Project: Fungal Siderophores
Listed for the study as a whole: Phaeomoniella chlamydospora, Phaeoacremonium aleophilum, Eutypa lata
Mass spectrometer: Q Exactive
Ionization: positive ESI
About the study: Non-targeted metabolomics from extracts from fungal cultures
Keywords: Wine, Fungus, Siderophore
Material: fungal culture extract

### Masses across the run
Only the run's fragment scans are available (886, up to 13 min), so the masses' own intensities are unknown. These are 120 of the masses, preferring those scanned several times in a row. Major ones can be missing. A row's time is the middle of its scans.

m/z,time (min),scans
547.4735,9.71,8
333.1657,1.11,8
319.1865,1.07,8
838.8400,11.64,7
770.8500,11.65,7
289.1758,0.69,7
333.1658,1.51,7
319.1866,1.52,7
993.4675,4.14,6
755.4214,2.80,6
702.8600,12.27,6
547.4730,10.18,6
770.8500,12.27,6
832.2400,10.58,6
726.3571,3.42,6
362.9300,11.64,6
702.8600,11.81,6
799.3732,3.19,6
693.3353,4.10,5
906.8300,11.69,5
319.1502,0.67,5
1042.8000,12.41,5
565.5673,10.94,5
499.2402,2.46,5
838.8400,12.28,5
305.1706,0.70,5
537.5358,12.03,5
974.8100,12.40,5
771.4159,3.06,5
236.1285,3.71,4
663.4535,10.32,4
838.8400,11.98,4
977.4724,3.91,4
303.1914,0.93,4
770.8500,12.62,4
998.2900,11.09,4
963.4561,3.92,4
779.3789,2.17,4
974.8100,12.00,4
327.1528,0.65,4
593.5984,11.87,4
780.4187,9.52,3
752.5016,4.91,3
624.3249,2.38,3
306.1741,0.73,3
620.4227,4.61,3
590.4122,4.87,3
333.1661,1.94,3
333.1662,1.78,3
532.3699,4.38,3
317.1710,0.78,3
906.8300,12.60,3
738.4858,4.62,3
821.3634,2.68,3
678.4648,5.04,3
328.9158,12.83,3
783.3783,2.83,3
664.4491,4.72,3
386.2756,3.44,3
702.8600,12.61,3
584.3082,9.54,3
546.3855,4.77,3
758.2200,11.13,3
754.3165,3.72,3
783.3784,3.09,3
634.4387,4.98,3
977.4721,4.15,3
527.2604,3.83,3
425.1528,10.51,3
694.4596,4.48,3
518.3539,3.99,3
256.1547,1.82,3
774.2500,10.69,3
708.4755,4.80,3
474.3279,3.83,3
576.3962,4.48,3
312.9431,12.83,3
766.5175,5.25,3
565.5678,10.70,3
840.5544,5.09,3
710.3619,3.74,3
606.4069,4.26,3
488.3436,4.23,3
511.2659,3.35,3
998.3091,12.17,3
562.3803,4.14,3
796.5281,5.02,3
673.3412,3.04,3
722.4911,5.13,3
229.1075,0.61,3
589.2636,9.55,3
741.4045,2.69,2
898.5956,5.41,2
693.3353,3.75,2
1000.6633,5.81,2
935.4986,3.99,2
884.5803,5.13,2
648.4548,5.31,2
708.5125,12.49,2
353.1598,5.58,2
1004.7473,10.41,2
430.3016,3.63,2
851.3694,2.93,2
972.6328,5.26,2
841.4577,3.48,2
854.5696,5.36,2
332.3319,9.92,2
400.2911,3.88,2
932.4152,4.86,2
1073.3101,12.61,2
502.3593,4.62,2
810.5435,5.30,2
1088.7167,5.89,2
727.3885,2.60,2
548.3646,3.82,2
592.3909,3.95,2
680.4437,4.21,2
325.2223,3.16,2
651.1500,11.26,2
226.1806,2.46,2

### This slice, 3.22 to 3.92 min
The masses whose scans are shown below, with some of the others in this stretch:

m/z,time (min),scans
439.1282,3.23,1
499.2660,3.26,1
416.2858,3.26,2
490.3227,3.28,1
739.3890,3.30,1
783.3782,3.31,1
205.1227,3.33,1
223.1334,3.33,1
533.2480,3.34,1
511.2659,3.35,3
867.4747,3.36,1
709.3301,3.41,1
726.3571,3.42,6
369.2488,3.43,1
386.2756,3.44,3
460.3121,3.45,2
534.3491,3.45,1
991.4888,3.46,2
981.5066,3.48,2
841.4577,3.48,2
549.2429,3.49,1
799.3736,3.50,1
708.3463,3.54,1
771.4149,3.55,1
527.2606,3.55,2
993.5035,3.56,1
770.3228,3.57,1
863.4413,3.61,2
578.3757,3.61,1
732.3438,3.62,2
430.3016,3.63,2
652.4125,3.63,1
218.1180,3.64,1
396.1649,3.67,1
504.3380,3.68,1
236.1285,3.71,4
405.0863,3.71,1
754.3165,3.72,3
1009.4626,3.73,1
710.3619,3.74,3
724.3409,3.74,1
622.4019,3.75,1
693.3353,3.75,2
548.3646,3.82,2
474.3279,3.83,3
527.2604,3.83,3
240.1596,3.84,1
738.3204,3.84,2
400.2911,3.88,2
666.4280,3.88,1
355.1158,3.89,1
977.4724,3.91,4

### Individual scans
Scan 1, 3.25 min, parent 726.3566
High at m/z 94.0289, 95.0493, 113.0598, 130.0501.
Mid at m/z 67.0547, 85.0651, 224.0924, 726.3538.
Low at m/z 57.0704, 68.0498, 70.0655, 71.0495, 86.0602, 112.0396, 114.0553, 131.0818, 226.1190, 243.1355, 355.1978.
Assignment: Ion formula probably C33H52N5O13+. (p = 0.58)

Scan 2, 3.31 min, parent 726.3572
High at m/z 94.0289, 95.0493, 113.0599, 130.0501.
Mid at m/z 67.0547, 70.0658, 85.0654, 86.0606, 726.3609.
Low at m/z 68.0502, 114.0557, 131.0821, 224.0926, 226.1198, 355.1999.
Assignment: Ion formula probably C33H52N5O13+. (p = 0.58)

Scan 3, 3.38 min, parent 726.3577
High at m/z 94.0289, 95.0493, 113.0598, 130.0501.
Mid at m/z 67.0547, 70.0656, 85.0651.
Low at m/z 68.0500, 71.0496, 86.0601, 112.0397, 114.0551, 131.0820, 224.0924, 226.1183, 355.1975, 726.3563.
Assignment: Ion formula probably C33H52N5O13+. (p = 0.58)

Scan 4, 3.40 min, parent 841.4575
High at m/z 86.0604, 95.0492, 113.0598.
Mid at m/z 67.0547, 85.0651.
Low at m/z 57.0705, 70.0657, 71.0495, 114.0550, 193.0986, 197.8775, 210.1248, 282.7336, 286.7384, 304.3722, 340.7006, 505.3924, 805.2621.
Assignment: By mass alone: 114.0550 C5H8NO2+, 86.0604 C4H8NO+, 70.0657 C4H8N+, 67.0547 C5H7+, 57.0705 C4H9+. Formula: undetermined. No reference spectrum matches.

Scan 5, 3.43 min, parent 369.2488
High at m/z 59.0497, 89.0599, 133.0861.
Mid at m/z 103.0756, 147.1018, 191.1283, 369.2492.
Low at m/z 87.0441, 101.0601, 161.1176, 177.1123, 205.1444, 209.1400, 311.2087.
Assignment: C17H37O8+; most likely C17H36O8 as [M+H]+. No structure assigned. (p = 0.97) Class: Organooxygen compounds.

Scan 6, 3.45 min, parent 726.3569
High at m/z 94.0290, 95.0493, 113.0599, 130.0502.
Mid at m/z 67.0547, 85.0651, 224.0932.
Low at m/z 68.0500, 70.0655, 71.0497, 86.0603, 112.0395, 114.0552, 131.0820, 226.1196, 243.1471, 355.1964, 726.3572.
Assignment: Ion formula probably C33H52N5O13+. (p = 0.58)

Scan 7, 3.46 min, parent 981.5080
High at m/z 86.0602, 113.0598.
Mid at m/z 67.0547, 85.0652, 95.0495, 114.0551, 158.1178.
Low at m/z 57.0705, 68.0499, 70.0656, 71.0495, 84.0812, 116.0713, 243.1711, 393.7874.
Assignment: By mass alone: 114.0551 C5H8NO2+, 86.0602 C4H8NO+, 70.0656 C4H8N+, 67.0547 C5H7+. Formula: undetermined. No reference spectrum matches.

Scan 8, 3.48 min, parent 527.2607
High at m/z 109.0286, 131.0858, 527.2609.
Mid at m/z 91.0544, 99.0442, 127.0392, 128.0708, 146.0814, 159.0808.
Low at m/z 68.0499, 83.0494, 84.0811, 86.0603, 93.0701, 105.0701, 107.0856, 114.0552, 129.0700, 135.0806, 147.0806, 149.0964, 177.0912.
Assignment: By mass alone: 131.0858 C10H11+, 93.0701 C7H9+, 91.0544 C7H7+, 86.0603 C4H8NO+, 68.0499 C4H6N+. Commonly read as 91.0544 (benzyl or tropylium), though other structures fit. Formula: undetermined. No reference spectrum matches.

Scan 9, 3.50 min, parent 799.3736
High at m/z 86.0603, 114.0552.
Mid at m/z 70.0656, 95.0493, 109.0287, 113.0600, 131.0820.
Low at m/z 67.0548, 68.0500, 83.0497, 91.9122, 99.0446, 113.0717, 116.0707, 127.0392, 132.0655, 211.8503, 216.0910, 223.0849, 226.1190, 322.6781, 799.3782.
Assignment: By mass alone: 114.0552 C5H8NO2+, 86.0603 C4H8NO+, 70.0656 C4H8N+, 68.0500 C4H6N+, 67.0548 C5H7+. Commonly read as 70.0656 (proline immonium), though other structures fit. Formula: undetermined. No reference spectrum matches.

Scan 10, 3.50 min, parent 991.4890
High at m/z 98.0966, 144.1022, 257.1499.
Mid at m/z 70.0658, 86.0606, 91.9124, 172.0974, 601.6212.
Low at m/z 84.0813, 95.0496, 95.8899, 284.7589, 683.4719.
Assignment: By mass alone: 98.0966 C6H12N+, 86.0606 C4H8NO+, 84.0813 C5H10N+, 70.0658 C4H8N+. Formula: undetermined. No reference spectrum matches.

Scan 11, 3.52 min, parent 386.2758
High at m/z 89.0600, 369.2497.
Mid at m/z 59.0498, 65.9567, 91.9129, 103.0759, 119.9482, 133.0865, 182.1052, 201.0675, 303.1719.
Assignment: Elutes with scan 5, and the two masses fit one molecule, C17H36O8, as [M+H]+ there and [M+NH4]+ here. So this ion is probably C17H40NO8+.

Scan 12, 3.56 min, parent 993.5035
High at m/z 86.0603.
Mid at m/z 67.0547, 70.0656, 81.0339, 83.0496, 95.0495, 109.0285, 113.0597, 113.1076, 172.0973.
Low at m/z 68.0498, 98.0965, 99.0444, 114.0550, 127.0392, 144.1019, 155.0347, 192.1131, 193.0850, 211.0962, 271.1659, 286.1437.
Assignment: By mass alone: 114.0550 C5H8NO2+, 113.1076 C6H13N2+, 86.0603 C4H8NO+, 70.0656 C4H8N+, 67.0547 C5H7+. Commonly read as 70.0656 (proline immonium), though other structures fit. Formula: undetermined. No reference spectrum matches.

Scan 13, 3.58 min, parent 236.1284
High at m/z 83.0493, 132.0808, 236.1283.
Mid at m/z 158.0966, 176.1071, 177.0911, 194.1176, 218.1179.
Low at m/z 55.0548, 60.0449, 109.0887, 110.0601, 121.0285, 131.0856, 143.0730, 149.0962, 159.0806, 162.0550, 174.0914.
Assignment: C13H18NO3+; most likely C13H17NO3 as [M+H]+. No structure assigned. (p = 0.82)

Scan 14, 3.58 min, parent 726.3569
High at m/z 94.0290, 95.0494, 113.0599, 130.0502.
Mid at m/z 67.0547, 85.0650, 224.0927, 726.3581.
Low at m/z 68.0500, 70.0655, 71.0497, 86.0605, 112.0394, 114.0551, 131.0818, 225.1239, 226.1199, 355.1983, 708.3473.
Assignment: Ion formula probably C33H52N5O13+. (p = 0.58)

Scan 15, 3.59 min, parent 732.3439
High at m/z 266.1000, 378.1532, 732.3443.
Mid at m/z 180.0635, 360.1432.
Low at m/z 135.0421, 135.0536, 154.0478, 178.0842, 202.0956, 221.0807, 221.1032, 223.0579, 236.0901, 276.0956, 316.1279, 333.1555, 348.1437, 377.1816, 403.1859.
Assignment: Ion formula probably C33H51N5NaO12+. This ion alone may not settle the call. (p = 0.85)

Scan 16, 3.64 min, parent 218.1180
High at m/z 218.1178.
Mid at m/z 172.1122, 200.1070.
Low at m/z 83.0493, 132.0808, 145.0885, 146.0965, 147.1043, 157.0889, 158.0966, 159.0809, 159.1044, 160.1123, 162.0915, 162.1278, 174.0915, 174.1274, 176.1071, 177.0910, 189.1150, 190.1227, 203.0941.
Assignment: Elutes with scan 13, and together they fit one molecule, C13H17NO3, as [M+H]+ there and [M+H-H2O]+ here. So this ion is probably C13H16NO2+.

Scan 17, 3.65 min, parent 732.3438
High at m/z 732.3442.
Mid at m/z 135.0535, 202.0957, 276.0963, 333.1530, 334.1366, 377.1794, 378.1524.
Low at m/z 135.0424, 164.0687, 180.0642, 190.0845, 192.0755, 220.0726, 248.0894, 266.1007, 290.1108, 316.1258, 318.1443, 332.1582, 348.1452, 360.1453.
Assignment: Composition C33H51N5NaO12+; not identified further. This ion alone may not settle the call. (p = 0.91)

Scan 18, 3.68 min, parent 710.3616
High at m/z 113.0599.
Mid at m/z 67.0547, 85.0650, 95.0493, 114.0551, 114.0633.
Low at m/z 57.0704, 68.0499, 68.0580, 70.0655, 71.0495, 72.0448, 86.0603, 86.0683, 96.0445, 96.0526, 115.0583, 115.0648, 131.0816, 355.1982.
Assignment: Ion formula probably C33H52N5O12+. (p = 0.60)

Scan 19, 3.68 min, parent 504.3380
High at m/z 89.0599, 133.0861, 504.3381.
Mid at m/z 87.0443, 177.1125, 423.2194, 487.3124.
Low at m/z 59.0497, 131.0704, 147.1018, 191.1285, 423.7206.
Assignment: C22H50NO11+; most likely C22H46O11 as [M+NH4]+. No structure assigned. (p = 0.90).
Ranked candidates for C22H46O11 [M+NH4]+:
- CCOCCOCCOCCOCCOCCOCCOCCOCCOCCOCCO: 56%
- OCCOCCOCCOCCOCCCCOCCOCCOCCOCCOCCO: 3%
- not listed: 41%

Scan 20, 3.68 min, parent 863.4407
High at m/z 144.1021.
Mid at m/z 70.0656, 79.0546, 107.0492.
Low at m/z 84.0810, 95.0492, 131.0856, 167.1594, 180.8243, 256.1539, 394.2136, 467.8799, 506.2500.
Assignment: By mass alone: 84.0810 C5H10N+, 79.0546 C6H7+, 70.0656 C4H8N+. Commonly read as 70.0656 (proline immonium), though other structures fit. Formula: undetermined. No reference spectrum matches.

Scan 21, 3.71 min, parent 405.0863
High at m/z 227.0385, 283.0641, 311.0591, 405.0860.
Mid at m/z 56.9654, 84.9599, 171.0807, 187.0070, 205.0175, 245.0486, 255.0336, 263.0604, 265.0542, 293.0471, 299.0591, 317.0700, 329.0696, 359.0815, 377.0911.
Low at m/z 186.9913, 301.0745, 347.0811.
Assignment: Mass differences fit CO to 377.0911, CH2O2 to 359.0815. Tentative formulas, best first: C17H17N4O6S+, score 0.15; C19H18ClN2O6+, score 0.12. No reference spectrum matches.

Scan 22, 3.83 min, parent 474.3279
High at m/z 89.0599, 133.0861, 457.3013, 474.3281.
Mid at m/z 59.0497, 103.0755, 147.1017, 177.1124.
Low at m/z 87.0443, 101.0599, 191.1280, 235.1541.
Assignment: Level 3: related to the [M+NH4]+ ion of undecaethylene glycol, OCCOCCOCCOCCOCCOCCOCCOCCOCCOCCOCCO, with -CH2O2 (-46.0055 Da). That gives C21H44O10 ([M+NH4]+). Treat the relationship as a lead only.

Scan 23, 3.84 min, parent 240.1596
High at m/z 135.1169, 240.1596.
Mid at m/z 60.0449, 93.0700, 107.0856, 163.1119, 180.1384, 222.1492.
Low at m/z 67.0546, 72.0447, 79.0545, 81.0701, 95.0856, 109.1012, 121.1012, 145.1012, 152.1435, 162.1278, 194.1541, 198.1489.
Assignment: C13H22NO3+; most likely C13H21NO3 as [M+H]+. No structure assigned. (p = 0.87)

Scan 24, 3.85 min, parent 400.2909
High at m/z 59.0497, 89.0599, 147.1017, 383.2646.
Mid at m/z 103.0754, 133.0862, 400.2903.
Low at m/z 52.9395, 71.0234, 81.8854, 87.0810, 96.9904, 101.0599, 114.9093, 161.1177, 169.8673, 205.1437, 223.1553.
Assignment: C18H42NO8+; most likely C18H38O8 as [M+NH4]+. No structure assigned. (p = 0.97)

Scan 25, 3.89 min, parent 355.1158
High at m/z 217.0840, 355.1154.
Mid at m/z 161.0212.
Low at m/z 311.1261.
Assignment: C18H20NaO6+; most likely C18H20O6 as [M+Na]+. No structure assigned. (p = 0.92)

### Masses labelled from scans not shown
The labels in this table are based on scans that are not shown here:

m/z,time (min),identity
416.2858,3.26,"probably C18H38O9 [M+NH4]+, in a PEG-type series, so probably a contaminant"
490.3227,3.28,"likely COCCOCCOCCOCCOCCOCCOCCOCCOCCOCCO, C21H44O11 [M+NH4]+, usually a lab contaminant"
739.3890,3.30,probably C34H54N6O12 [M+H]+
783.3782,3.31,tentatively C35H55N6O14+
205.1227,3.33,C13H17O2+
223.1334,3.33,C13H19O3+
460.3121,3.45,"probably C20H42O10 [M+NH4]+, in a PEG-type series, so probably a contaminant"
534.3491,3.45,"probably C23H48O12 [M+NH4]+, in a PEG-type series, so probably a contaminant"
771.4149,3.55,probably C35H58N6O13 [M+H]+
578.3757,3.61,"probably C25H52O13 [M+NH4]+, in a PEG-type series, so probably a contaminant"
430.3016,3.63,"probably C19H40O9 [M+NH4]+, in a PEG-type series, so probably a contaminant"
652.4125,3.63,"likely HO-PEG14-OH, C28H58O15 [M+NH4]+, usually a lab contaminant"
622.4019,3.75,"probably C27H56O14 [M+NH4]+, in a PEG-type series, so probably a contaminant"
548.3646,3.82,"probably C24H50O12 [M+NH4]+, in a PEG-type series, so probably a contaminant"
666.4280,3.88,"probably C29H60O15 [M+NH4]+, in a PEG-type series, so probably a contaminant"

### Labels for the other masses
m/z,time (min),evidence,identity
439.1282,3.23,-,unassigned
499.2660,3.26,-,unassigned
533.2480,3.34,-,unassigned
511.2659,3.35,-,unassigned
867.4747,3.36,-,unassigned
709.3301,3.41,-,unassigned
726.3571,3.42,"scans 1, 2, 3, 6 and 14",tentatively C33H52N5O13+
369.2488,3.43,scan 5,probably C17H36O8 [M+H]+
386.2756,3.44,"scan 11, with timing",probably [M+NH4]+ of the molecule that gives 369.2488 (C17H36O8)
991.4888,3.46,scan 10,unassigned
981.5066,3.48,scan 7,unassigned
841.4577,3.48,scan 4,unassigned
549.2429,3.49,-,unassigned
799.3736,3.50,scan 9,unassigned
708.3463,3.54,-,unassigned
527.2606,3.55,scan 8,unassigned
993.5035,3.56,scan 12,unassigned
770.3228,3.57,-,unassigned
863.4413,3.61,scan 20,unassigned
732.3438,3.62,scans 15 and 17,tentatively C33H51N5NaO12+
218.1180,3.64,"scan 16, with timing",probably [M+H-H2O]+ of the molecule that gives 236.1285 (C13H17NO3)
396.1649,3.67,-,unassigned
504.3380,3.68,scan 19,"probably C22H46O11 [M+NH4]+, in a PEG-type series, so probably a contaminant"
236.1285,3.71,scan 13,probably C13H17NO3 [M+H]+
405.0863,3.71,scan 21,unassigned
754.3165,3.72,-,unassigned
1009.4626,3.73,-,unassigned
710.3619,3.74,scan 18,tentatively C33H52N5O12+
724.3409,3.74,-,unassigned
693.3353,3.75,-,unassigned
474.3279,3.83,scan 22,"probably C21H44O10 [M+NH4]+, in a PEG-type series, so probably a contaminant"
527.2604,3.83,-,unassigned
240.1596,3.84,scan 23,probably C13H21NO3 [M+H]+
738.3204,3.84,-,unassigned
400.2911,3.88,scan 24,"probably C18H38O8 [M+NH4]+, in a PEG-type series, so probably a contaminant"
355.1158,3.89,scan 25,probably C18H20O6 [M+Na]+
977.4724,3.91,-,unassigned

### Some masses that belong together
- At 3.43 min, 2 masses probably come from one molecule, C17H36O8: 369.2488 [M+H]+ and 386.2756 [M+NH4]+.
- At 3.71 min, 2 masses probably come from one molecule, C13H17NO3: 236.1285 [M+H]+ and 218.1180 [M+H-H2O]+.